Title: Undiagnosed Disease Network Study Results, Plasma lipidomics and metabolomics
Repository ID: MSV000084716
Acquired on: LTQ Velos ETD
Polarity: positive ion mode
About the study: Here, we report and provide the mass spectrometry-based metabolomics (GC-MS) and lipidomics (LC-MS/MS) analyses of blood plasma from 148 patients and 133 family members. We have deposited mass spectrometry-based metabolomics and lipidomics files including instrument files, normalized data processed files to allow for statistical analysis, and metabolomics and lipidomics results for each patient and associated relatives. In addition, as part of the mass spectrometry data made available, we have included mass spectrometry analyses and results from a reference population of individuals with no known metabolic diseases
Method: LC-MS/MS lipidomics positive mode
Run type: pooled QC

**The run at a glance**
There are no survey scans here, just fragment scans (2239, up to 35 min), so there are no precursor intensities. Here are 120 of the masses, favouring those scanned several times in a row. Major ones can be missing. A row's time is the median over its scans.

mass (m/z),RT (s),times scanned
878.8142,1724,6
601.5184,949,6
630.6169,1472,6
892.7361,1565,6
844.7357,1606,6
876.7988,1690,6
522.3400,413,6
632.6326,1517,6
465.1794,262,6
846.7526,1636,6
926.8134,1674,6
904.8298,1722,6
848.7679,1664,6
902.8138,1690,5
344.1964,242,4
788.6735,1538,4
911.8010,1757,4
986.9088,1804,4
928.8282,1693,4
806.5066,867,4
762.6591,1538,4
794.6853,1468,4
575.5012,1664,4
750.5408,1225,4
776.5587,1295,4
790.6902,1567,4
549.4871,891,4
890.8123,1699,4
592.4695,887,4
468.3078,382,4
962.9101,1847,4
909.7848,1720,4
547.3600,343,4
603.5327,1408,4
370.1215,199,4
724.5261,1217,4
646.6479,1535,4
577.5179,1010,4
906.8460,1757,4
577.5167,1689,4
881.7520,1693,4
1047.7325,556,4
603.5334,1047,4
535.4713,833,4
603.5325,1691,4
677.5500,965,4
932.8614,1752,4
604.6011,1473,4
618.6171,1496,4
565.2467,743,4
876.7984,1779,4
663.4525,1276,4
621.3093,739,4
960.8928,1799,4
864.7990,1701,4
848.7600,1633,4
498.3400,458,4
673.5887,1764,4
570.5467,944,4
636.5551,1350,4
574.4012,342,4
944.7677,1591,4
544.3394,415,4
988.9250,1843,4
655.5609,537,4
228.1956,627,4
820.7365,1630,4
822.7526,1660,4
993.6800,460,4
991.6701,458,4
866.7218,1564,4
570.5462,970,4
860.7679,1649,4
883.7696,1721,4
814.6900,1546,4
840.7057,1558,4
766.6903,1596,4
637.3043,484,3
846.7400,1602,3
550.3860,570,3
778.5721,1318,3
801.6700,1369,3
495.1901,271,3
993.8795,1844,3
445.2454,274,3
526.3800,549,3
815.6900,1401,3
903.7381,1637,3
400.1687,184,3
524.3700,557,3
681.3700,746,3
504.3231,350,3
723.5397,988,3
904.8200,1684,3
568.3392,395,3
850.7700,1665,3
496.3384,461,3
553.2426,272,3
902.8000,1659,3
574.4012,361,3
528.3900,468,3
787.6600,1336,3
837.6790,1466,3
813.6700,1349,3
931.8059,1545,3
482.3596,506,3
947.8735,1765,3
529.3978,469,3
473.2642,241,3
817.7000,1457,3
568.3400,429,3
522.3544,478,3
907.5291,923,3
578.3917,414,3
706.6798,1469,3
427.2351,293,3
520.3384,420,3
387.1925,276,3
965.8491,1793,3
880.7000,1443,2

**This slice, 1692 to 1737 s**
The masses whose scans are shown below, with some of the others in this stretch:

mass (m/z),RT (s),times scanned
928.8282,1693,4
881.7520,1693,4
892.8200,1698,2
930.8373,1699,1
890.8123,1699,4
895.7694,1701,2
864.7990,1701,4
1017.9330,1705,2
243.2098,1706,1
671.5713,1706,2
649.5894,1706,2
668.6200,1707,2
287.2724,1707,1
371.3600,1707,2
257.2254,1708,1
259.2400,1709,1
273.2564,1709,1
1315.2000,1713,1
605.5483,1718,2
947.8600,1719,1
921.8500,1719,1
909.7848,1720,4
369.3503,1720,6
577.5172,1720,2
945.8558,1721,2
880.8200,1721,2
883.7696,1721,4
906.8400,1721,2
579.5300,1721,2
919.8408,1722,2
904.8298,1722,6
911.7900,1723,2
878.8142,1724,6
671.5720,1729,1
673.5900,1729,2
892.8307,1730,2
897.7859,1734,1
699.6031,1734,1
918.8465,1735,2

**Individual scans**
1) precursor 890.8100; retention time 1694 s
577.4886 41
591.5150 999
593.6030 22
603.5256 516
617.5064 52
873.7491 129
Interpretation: Tentative composition C56H108NO6+. A better scan would help confirm this. Some main peaks are unassigned, so the spectrum may be mixed.

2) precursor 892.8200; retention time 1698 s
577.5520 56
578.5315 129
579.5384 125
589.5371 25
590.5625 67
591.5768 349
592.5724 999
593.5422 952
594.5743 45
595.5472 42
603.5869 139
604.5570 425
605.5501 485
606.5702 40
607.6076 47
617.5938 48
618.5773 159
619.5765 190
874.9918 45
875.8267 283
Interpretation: Tentative composition C56H108NO6+. What was isolated is the M+2 isotope of that ion.

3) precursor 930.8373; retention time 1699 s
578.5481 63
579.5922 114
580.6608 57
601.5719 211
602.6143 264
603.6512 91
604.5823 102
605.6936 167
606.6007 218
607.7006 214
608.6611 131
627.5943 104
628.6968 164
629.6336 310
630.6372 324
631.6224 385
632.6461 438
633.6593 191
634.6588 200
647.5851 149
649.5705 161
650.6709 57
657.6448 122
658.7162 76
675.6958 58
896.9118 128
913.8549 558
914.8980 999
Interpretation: Composition C59H110NO6+; not identified further. What was isolated is the M+2 isotope of that ion.

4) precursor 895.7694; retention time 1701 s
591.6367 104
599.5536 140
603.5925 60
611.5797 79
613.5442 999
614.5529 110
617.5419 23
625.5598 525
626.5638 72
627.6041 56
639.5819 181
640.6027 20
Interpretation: Composition C56H104NaO6+; not identified further. A better scan would help confirm this.

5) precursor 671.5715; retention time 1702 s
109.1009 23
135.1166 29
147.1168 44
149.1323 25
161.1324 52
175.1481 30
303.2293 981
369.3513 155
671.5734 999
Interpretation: A weak lead: CE 18:2, C45H76O2, [M+Na]+. Estimated probability 0.58.
Annotated peaks: 147.1168 C11H15+; 161.1324 C12H17+; 303.2293 C18H32NaO2+; 369.3513 C27H45+; 671.5734 C45H76NaO2+ precursor

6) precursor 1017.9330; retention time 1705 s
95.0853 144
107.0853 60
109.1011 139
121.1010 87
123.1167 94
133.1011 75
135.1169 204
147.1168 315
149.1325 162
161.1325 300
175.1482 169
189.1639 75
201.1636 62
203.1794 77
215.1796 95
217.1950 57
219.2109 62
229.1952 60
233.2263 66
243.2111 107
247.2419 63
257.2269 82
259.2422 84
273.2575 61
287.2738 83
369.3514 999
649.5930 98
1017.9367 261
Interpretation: Fragments with one fitting formula: 161.1325 C12H17+, 149.1325 C11H17+, 147.1168 C11H15+, 135.1169 C10H15+, 133.1011 C10H13+, 123.1167 C9H15+, 121.1010 C9H13+, 109.1011 C8H13+, 107.0853 C8H11+, 95.0853 C7H11+.

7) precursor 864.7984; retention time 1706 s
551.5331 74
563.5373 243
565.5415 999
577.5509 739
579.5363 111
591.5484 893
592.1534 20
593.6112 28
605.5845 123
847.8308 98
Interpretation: Composition C54H106NO6+; not identified further. A better scan would help confirm this.

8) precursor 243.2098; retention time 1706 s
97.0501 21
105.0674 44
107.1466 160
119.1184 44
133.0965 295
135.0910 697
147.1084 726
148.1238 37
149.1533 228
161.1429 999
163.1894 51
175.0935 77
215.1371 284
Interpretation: Composition C18H27+; not identified further. A better scan would help confirm this. Some main peaks are unassigned, so the spectrum may be mixed.

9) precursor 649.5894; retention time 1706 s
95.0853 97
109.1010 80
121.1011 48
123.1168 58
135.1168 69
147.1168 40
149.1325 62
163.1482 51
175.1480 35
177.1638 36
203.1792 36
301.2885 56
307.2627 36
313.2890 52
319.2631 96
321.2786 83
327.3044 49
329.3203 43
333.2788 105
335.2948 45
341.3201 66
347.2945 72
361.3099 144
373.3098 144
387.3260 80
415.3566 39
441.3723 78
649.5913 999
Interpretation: Elutes with scan 5, and the two masses fit one molecule, C45H76O2, as [M+Na]+ there and [M+H]+ here. A weak lead: CE 18:2, C45H76O2, [M+H]+. Estimated probability 0.51.
Annotated peaks: 95.0853 C7H11+; 109.1010 C8H13+; 121.1011 C9H13+; 123.1168 C9H15+; 135.1168 C10H15+; 147.1168 C11H15+; 149.1325 C11H17+; 163.1482 C12H19+; 175.1480 C13H19+; 177.1638 C13H21+; 203.1792 C15H23+; 301.2885 C22H37+; 307.2627 C20H35O2+; 313.2890 C23H37+; 319.2631 C21H35O2+; 321.2786 C21H37O2+; 327.3044 C24H39+; 329.3203 C24H41+; 333.2788 C22H37O2+; 335.2948 C22H39O2+; 341.3201 C25H41+; 347.2945 C23H39O2+; 361.3099 C24H41O2+; 373.3098 C25H41O2+; 387.3260 C26H43O2+; 415.3566 C28H47O2+; 441.3723 C30H49O2+; 649.5913 C45H77O2+ precursor

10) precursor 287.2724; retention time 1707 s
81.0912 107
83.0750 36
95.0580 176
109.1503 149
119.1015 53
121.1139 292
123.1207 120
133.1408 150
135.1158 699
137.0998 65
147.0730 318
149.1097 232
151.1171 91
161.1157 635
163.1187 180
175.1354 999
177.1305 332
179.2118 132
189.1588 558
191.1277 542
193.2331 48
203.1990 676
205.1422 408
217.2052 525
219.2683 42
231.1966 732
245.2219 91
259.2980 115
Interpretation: Composition C21H35+; not identified further. A better scan would help confirm this. Some main peaks are unassigned, so the spectrum may be mixed.

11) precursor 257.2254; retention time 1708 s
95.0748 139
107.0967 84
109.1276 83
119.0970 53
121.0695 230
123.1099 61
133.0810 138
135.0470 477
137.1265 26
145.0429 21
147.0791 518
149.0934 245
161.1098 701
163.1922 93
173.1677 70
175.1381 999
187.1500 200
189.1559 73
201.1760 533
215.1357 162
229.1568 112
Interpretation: Composition C19H29+; not identified further. A better scan would help confirm this. Some main peaks are unassigned, so the spectrum may be mixed.

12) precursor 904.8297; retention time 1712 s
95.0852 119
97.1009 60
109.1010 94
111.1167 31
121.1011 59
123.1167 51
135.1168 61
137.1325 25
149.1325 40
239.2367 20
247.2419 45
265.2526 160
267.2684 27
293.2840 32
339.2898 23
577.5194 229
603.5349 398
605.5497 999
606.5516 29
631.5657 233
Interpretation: [M+NH4]+ of TG 54:2, C57H106O6 (rule-based lipid annotation).
Annotated peaks: 95.0852 C7H11+; 97.1009 C7H13+; 109.1010 C8H13+; 121.1011 C9H13+; 123.1167 C9H15+; 135.1168 C10H15+; 247.2419 C18H31+; 265.2526 C18H33O+; 577.5194 C37H69O4+; 603.5349 C39H71O4+; 605.5497 C39H73O4+; 631.5657 C41H75O4+

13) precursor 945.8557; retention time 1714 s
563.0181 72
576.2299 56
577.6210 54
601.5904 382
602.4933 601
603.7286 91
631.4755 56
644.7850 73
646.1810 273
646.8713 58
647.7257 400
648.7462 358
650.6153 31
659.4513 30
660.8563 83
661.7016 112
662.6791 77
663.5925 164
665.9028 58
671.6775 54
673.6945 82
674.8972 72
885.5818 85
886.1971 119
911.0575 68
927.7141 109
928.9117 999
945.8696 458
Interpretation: Tentative composition C59H113N2O6+. Another ion of the same compound would help confirm this.

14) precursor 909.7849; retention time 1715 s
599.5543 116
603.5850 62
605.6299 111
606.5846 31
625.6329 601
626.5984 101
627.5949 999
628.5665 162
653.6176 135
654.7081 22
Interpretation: Comes out with scan 12, and together they fit one molecule, C57H106O6, as [M+NH4]+ there and [M+Na]+ here. That would make the ion C57H106NaO6+.

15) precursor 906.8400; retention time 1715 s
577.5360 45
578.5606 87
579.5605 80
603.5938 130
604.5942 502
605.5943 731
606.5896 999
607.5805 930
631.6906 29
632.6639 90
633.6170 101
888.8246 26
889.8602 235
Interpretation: Tentative composition C57H110NO6+. What was isolated is the M+2 isotope of that ion.

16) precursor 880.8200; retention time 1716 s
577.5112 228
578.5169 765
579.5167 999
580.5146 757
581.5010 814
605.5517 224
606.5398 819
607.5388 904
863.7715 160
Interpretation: Composition C55H108NO6+; not identified further. What was isolated is the M+2 isotope of that ion.

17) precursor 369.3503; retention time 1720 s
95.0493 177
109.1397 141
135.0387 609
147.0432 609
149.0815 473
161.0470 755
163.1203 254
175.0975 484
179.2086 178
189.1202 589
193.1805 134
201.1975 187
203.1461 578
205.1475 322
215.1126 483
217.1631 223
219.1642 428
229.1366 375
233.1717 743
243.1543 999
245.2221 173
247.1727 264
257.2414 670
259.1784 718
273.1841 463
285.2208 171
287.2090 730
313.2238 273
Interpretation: Composition C27H45+; not identified further. A better scan would help confirm this. Some main peaks are unassigned, so the spectrum may be mixed.

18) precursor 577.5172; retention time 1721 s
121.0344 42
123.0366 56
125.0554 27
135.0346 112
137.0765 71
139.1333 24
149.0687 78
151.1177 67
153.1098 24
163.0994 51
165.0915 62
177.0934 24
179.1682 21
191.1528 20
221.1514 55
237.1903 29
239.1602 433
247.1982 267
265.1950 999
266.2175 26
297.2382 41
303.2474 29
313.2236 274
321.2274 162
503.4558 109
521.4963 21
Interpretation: Composition C37H69O4+; not identified further. A better scan would help confirm this.

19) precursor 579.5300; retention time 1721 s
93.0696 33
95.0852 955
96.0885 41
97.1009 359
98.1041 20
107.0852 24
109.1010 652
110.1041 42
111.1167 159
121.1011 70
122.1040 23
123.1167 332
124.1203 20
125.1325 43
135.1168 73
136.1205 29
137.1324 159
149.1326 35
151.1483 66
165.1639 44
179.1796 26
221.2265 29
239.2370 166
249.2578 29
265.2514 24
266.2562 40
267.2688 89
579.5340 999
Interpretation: Tentative composition C37H71O4+.
Annotated peaks: 95.0852 C7H11+; 97.1009 C7H13+; 109.1010 C8H13+; 111.1167 C8H15+; 121.1011 C9H13+; 123.1167 C9H15+; 125.1325 C9H17+; 135.1168 C10H15+; 137.1324 C10H17+; 151.1483 C11H19+; 165.1639 C12H21+; 239.2370 C16H31O+; 267.2688 C18H35O+; 579.5340 C37H71O4+ precursor

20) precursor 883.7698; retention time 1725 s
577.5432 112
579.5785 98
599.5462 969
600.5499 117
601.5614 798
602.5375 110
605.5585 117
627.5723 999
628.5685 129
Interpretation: Composition C55H104NaO6+; not identified further. A better scan would help confirm this.

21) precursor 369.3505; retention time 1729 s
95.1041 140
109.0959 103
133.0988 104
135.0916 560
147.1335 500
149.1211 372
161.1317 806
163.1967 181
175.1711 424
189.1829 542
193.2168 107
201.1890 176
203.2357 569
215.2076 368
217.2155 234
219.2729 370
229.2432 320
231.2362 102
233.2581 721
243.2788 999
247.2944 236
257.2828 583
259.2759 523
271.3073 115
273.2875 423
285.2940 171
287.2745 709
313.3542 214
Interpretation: Tentative composition C27H45+. A better scan would help confirm this. Some main peaks are unassigned, so the spectrum may be mixed.

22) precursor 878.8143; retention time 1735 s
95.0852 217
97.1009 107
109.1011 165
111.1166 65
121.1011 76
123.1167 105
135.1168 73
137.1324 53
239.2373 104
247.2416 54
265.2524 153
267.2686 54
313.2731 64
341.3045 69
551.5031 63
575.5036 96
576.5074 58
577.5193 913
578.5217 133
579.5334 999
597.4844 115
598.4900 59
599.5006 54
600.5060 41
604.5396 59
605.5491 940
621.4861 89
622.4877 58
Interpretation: triacylglycerol; TG 52:1; C55H104O6; [M+NH4]+.
Annotated peaks: 95.0852 C7H11+; 97.1009 C7H13+; 109.1011 C8H13+; 111.1166 C8H15+; 121.1011 C9H13+; 123.1167 C9H15+; 135.1168 C10H15+; 137.1324 C10H17+; 239.2373 C16H31O+; 247.2416 C18H31+; 265.2524 C18H33O+; 267.2686 C18H35O+; 313.2731 C19H37O3+; 341.3045 C21H41O3+; 551.5031 C35H67O4+; 577.5193 C37H69O4+; 579.5334 C37H71O4+; 605.5491 C39H73O4+

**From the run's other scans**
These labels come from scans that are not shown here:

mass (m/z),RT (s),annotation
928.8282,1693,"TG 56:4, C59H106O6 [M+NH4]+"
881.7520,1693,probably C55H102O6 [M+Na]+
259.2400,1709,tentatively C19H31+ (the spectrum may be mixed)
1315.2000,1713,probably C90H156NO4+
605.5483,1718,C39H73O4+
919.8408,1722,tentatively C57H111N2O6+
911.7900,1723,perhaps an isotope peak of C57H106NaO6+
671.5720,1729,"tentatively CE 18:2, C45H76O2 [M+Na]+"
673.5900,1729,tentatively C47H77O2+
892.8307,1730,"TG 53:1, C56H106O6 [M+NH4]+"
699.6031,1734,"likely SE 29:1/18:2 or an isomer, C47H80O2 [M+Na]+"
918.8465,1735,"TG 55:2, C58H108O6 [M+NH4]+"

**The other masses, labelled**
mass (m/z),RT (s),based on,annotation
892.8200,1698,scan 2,perhaps an isotope peak of C56H108NO6+
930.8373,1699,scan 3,perhaps an isotope peak of C59H110NO6+
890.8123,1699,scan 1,tentatively C56H108NO6+ (the spectrum may be mixed)
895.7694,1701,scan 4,probably C56H104NaO6+
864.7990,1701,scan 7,probably C54H106NO6+
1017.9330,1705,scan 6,not assigned
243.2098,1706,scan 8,probably C18H27+ (the spectrum may be mixed)
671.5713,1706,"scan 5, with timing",probably [M+Na]+ of the molecule that gives 649.5894 (tentatively CE 18:2)
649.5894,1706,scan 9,"tentatively CE 18:2, C45H76O2 [M+H]+"
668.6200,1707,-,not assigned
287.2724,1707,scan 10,probably C21H35+ (the spectrum may be mixed)
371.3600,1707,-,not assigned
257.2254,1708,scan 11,probably C19H29+ (the spectrum may be mixed)
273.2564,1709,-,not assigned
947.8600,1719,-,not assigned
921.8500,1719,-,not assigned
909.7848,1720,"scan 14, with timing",probably [M+Na]+ of the molecule that gives 904.8298 (TG 54:2)
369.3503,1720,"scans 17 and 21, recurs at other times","probably C27H45+ (the spectrum may be mixed) (perhaps background, or a peak's tail)"
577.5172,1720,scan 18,probably C37H69O4+
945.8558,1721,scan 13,tentatively C59H113N2O6+
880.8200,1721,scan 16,perhaps an isotope peak of C55H108NO6+
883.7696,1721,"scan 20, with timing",probably [M+Na]+ of the molecule that gives 878.8142 (TG 52:1)
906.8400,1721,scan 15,perhaps an isotope peak of C57H110NO6+
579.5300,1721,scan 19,tentatively C37H71O4+
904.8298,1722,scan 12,"TG 54:2, C57H106O6 [M+NH4]+"
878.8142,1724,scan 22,"TG 52:1, C55H104O6 [M+NH4]+"
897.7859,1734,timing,probably [M+Na]+ of the molecule that gives 892.8307 (TG 53:1)

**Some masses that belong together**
- At 1706 s, 2 masses probably come from one molecule, tentatively CE 18:2 (C45H76O2): 649.5894 [M+H]+ and 671.5713 [M+Na]+.
- At 1722 s, 2 masses probably come from one molecule, TG 54:2 (C57H106O6): 904.8298 [M+NH4]+ and 909.7848 [M+Na]+.
- At 1724 s, 2 masses probably come from one molecule, TG 52:1 (C55H104O6): 878.8142 [M+NH4]+ and 883.7696 [M+Na]+.
- At 1730 s, 2 masses probably come from one molecule, TG 53:1 (C56H106O6): 892.8307 [M+NH4]+ and 897.7859 [M+Na]+.